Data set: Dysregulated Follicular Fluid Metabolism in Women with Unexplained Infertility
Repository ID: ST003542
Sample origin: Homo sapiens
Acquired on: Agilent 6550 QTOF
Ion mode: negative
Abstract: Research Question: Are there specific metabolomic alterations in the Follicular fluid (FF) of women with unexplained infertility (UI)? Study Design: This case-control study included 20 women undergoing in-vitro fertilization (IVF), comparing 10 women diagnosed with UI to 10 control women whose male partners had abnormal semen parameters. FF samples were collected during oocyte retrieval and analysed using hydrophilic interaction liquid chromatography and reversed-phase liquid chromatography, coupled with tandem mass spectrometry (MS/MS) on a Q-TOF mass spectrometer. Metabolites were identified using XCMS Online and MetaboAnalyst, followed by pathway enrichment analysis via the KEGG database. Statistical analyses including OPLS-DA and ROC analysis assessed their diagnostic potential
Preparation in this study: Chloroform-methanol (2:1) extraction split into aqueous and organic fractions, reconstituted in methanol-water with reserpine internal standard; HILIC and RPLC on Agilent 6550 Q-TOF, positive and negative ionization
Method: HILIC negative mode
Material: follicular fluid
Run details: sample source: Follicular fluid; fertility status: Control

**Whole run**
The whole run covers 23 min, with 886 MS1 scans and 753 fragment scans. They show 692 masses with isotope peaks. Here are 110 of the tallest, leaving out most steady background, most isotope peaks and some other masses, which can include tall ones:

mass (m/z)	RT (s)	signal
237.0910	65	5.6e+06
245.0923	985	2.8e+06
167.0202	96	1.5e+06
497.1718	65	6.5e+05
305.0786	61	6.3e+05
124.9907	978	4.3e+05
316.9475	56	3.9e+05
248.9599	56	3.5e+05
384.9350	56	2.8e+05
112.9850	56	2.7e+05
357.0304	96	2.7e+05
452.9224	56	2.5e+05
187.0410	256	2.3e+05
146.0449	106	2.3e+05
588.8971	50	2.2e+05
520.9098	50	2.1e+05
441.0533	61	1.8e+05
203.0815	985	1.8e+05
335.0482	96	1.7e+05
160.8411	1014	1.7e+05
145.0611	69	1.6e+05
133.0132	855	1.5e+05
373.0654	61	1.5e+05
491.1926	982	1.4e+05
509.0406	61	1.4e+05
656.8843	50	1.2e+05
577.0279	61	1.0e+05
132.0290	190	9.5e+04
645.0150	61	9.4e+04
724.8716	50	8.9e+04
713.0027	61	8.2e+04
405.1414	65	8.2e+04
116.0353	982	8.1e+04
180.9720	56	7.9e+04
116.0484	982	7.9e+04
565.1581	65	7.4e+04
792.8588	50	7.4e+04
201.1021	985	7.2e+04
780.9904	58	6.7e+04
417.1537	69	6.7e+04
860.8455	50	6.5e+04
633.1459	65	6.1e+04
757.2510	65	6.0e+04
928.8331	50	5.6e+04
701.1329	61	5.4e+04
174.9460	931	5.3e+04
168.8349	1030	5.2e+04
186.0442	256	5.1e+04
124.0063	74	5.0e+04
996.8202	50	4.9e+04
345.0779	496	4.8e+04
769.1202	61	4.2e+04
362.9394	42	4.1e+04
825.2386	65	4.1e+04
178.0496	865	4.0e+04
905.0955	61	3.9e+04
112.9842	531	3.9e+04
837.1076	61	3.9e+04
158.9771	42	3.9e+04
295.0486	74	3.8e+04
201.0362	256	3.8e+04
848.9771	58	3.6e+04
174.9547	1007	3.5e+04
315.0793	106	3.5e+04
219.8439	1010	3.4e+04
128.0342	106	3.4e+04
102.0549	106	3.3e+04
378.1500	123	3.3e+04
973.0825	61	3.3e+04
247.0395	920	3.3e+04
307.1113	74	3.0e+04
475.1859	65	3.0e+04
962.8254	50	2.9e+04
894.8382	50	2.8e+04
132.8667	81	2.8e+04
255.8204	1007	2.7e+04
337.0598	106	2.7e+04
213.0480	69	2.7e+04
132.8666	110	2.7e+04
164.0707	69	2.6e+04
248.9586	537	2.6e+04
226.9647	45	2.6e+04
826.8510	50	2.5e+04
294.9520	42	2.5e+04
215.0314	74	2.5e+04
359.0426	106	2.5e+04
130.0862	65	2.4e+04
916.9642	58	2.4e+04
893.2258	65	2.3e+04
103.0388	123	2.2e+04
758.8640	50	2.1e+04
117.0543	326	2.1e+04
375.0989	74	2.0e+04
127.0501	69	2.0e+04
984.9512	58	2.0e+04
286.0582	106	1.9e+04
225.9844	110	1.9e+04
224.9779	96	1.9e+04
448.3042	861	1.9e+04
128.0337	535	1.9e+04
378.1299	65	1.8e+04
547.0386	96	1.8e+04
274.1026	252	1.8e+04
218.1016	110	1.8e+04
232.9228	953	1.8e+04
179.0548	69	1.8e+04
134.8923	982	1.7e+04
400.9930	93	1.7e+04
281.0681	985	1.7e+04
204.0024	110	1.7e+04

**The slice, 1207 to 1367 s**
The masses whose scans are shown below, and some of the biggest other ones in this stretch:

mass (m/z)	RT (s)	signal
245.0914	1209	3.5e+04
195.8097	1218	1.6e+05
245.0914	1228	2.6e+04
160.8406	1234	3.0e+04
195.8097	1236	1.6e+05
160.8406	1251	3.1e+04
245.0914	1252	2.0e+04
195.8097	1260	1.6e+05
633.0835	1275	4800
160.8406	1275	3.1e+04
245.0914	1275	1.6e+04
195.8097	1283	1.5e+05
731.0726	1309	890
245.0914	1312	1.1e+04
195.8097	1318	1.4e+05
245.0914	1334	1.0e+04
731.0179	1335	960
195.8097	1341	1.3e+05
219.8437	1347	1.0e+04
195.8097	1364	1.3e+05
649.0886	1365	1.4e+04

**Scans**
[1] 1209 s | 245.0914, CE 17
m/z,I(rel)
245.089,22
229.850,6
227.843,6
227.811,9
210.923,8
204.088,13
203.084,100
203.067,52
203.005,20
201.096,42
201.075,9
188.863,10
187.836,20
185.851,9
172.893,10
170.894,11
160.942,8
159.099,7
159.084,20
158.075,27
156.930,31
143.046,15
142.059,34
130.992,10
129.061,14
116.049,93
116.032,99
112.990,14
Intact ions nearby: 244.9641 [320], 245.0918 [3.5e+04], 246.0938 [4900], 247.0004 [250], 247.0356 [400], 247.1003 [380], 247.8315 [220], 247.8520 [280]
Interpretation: Precursor loses C5H7NO3 to 116.049. Composition C13H13N2O3-; not identified further. Much of the strong signal is not assigned to this ion.

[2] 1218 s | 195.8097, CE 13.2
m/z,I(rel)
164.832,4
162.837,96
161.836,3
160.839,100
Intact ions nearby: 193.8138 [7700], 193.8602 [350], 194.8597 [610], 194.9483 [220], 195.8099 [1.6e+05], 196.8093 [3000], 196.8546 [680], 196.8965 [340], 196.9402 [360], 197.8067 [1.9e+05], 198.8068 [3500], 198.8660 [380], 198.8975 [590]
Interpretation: Likely inorganic or metal-containing ion. Confidence 0.80.

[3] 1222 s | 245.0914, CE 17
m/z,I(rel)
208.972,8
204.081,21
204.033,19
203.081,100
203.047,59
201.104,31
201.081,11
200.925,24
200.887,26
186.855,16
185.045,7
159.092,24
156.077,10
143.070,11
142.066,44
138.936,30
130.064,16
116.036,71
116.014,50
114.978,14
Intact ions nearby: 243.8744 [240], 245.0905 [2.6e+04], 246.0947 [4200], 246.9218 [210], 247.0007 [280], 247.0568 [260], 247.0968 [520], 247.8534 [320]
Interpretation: Precursor loses C2H2O to 203.081, C3H2O3 to 159.092. Composition C13H13N2O3-; not identified further. A better scan would help confirm this.

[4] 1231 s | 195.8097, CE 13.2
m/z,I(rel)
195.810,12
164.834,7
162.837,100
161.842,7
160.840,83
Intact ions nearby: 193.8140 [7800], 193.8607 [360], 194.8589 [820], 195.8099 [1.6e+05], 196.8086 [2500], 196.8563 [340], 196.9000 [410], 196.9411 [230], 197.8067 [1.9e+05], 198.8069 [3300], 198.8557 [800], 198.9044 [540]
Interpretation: Likely inorganic or metal-containing ion. Confidence 0.80.

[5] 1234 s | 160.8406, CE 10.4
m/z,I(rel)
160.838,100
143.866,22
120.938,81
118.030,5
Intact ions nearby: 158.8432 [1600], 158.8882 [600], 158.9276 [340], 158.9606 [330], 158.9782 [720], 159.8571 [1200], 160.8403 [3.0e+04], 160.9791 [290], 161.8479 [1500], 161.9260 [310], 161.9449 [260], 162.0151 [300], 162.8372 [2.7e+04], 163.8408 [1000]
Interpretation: Likely inorganic or metal-containing ion. A better scan would help confirm this. Confidence 0.78.

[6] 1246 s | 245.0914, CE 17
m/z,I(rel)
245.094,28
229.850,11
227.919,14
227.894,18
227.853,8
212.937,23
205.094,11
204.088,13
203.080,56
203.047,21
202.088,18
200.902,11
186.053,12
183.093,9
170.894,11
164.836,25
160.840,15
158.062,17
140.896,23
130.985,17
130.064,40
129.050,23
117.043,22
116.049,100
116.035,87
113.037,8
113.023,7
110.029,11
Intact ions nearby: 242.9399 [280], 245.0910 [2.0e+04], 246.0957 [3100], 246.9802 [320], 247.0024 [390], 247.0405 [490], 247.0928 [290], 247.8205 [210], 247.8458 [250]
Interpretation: Precursor loses C2H2O to 203.080, C5H7NO3 to 116.049. Composition C13H13N2O3-; not identified further.

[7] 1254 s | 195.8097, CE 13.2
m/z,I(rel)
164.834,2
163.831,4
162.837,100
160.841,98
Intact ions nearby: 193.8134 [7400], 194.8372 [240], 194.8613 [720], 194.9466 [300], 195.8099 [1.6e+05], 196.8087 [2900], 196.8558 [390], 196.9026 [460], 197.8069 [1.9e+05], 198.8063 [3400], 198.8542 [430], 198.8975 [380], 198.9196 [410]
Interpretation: Likely inorganic or metal-containing ion. Confidence 0.80.

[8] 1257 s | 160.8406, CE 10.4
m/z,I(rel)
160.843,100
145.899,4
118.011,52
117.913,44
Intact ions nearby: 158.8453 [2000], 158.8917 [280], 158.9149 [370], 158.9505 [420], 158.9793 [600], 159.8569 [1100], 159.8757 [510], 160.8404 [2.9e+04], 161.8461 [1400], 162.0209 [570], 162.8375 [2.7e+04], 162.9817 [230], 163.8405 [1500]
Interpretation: Likely inorganic or metal-containing ion. A better scan would help confirm this. Confidence 0.78.

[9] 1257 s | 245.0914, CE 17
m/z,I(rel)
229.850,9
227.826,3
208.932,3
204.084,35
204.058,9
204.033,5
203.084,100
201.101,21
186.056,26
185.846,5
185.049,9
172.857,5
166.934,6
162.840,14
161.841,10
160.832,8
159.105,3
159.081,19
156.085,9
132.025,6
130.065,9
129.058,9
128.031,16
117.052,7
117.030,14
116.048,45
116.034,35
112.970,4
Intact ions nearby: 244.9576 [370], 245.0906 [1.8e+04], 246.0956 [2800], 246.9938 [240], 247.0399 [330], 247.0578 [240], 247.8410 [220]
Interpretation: Precursor loses CO2 to 201.101. Composition C13H13N2O3-; not identified further.

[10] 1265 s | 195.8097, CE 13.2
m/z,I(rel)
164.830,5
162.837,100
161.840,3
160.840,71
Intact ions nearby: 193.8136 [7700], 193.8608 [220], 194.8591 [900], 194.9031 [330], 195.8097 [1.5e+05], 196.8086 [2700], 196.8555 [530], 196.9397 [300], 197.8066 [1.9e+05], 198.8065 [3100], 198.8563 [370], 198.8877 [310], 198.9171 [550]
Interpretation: Likely inorganic or metal-containing ion. Confidence 0.80.

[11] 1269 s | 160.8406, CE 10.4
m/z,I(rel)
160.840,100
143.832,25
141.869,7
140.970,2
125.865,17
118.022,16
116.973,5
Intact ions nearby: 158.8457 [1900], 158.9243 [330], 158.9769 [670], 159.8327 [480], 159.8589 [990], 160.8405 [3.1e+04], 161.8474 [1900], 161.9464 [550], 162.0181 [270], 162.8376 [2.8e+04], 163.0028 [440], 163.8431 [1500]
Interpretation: Likely inorganic or metal-containing ion. A better scan would help confirm this. Confidence 0.75.

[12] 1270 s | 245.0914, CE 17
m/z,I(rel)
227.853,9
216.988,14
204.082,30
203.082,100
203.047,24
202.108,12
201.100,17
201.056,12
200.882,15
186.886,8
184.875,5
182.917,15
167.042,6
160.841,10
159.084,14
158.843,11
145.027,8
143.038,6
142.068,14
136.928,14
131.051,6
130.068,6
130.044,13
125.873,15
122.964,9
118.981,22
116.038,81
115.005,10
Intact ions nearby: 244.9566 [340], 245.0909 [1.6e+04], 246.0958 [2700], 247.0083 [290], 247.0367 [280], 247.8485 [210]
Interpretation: Composition C13H13N2O3-; not identified further.

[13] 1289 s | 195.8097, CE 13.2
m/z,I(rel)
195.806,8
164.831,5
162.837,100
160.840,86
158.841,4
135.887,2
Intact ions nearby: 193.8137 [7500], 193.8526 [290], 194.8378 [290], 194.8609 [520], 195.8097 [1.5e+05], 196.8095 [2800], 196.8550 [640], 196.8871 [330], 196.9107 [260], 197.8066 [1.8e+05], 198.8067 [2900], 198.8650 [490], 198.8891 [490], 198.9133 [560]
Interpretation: Likely inorganic or metal-containing ion. Confidence 0.80.

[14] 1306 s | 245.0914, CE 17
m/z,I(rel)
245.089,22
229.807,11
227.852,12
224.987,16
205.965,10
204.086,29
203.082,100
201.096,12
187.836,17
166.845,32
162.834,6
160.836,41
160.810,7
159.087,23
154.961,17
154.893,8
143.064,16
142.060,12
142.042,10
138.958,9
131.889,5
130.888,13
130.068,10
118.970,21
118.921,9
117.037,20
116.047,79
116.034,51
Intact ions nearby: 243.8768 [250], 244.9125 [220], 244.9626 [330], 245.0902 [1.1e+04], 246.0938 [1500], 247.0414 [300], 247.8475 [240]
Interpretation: Composition C13H13N2O3-; not identified further. Much of the strong signal is not assigned to this ion.

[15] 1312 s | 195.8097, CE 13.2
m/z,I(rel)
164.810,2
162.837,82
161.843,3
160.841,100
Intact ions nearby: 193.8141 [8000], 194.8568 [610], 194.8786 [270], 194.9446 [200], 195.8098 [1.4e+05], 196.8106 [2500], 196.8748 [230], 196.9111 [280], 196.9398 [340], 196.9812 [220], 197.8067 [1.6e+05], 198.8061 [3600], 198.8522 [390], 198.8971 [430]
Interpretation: Likely inorganic or metal-containing ion. Confidence 0.80.

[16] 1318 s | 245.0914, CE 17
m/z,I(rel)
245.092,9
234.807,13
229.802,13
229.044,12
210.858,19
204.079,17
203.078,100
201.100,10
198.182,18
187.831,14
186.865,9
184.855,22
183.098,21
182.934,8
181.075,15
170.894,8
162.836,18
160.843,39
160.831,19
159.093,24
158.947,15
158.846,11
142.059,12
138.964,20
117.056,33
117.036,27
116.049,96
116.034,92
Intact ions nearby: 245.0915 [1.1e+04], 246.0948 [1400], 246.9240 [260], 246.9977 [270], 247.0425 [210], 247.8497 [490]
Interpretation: Precursor loses CH2O2 + H2O to 181.075, C5H7NO3 to 116.049. Composition C13H13N2O3-; not identified further. Much of the strong signal is not assigned to this ion.

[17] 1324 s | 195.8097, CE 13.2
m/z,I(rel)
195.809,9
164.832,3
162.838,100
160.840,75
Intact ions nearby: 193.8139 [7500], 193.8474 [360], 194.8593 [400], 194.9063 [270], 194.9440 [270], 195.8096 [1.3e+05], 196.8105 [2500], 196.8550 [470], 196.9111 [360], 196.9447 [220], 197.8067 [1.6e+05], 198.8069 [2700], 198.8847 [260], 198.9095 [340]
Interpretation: Likely inorganic or metal-containing ion. Confidence 0.80.

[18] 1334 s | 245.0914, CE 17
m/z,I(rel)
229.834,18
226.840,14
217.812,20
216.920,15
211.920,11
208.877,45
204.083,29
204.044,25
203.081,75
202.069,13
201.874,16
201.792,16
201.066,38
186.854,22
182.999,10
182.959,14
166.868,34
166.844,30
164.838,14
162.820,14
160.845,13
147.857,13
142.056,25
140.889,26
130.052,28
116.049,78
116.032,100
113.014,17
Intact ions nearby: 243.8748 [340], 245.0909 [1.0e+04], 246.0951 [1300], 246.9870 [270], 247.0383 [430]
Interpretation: Precursor loses C2H2O to 203.081, C5H7NO3 to 116.049. Tentative composition C13H13N2O3-. Much of the strong signal is not assigned to this ion.

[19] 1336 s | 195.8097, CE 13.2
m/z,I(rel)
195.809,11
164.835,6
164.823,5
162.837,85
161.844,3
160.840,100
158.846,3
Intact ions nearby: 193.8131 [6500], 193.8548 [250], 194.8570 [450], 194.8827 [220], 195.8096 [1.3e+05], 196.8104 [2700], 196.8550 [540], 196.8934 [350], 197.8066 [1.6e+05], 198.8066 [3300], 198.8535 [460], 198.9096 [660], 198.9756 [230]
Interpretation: Likely inorganic or metal-containing ion. Confidence 0.80.

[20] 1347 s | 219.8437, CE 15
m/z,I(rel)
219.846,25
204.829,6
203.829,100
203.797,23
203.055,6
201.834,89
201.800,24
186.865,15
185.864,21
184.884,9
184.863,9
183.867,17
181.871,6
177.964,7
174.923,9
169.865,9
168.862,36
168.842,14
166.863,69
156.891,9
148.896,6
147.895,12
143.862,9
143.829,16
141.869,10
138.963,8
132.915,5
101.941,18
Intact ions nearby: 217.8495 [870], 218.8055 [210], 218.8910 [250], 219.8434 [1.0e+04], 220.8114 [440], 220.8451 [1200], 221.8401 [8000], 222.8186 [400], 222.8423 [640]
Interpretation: Precursor loses H2O to 201.834, HCl to 183.867. Formula: undetermined. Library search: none.

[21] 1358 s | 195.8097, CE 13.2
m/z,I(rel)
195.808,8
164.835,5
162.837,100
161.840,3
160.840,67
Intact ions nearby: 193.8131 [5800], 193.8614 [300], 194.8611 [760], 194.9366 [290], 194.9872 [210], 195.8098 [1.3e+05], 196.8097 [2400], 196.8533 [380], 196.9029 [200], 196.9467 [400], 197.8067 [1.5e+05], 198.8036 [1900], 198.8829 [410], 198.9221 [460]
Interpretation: Likely inorganic or metal-containing ion. Confidence 0.80.

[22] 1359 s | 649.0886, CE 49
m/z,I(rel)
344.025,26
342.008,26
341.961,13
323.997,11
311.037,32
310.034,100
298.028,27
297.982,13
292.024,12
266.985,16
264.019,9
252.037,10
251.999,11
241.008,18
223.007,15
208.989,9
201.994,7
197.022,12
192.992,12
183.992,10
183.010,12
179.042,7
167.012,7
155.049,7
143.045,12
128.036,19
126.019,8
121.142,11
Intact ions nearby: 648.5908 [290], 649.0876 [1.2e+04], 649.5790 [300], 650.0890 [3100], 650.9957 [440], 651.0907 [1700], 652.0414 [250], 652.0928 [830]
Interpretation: Formula: undetermined. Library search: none.

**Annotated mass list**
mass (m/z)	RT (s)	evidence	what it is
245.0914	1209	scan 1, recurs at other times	probably C13H13N2O3- (the spectrum may be mixed) (perhaps background, or a peak's tail)
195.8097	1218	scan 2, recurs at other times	probably an inorganic or metal-containing ion (perhaps background, or a peak's tail)
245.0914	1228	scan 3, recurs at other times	probably C13H13N2O3- (perhaps background, or a peak's tail)
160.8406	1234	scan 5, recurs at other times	probably an inorganic or metal-containing ion (perhaps background, or a peak's tail)
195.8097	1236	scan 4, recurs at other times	probably an inorganic or metal-containing ion (perhaps background, or a peak's tail)
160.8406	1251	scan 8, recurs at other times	probably an inorganic or metal-containing ion (perhaps background, or a peak's tail)
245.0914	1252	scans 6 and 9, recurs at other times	probably C13H13N2O3- (perhaps background, or a peak's tail)
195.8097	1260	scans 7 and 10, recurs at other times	probably an inorganic or metal-containing ion (perhaps background, or a peak's tail)
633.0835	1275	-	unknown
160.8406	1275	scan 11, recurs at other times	probably an inorganic or metal-containing ion (perhaps background, or a peak's tail)
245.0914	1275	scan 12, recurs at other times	probably C13H13N2O3- (perhaps background, or a peak's tail)
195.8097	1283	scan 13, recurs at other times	probably an inorganic or metal-containing ion (perhaps background, or a peak's tail)
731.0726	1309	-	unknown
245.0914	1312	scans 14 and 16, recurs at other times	probably C13H13N2O3- (the spectrum may be mixed) (perhaps background, or a peak's tail)
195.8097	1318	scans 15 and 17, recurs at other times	probably an inorganic or metal-containing ion (perhaps background, or a peak's tail)
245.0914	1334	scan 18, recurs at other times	tentatively C13H13N2O3- (the spectrum may be mixed) (perhaps background, or a peak's tail)
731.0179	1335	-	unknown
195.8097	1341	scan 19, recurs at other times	probably an inorganic or metal-containing ion (perhaps background, or a peak's tail)
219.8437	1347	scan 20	unknown
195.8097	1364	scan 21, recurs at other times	probably an inorganic or metal-containing ion (perhaps background, or a peak's tail)
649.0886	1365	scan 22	unknown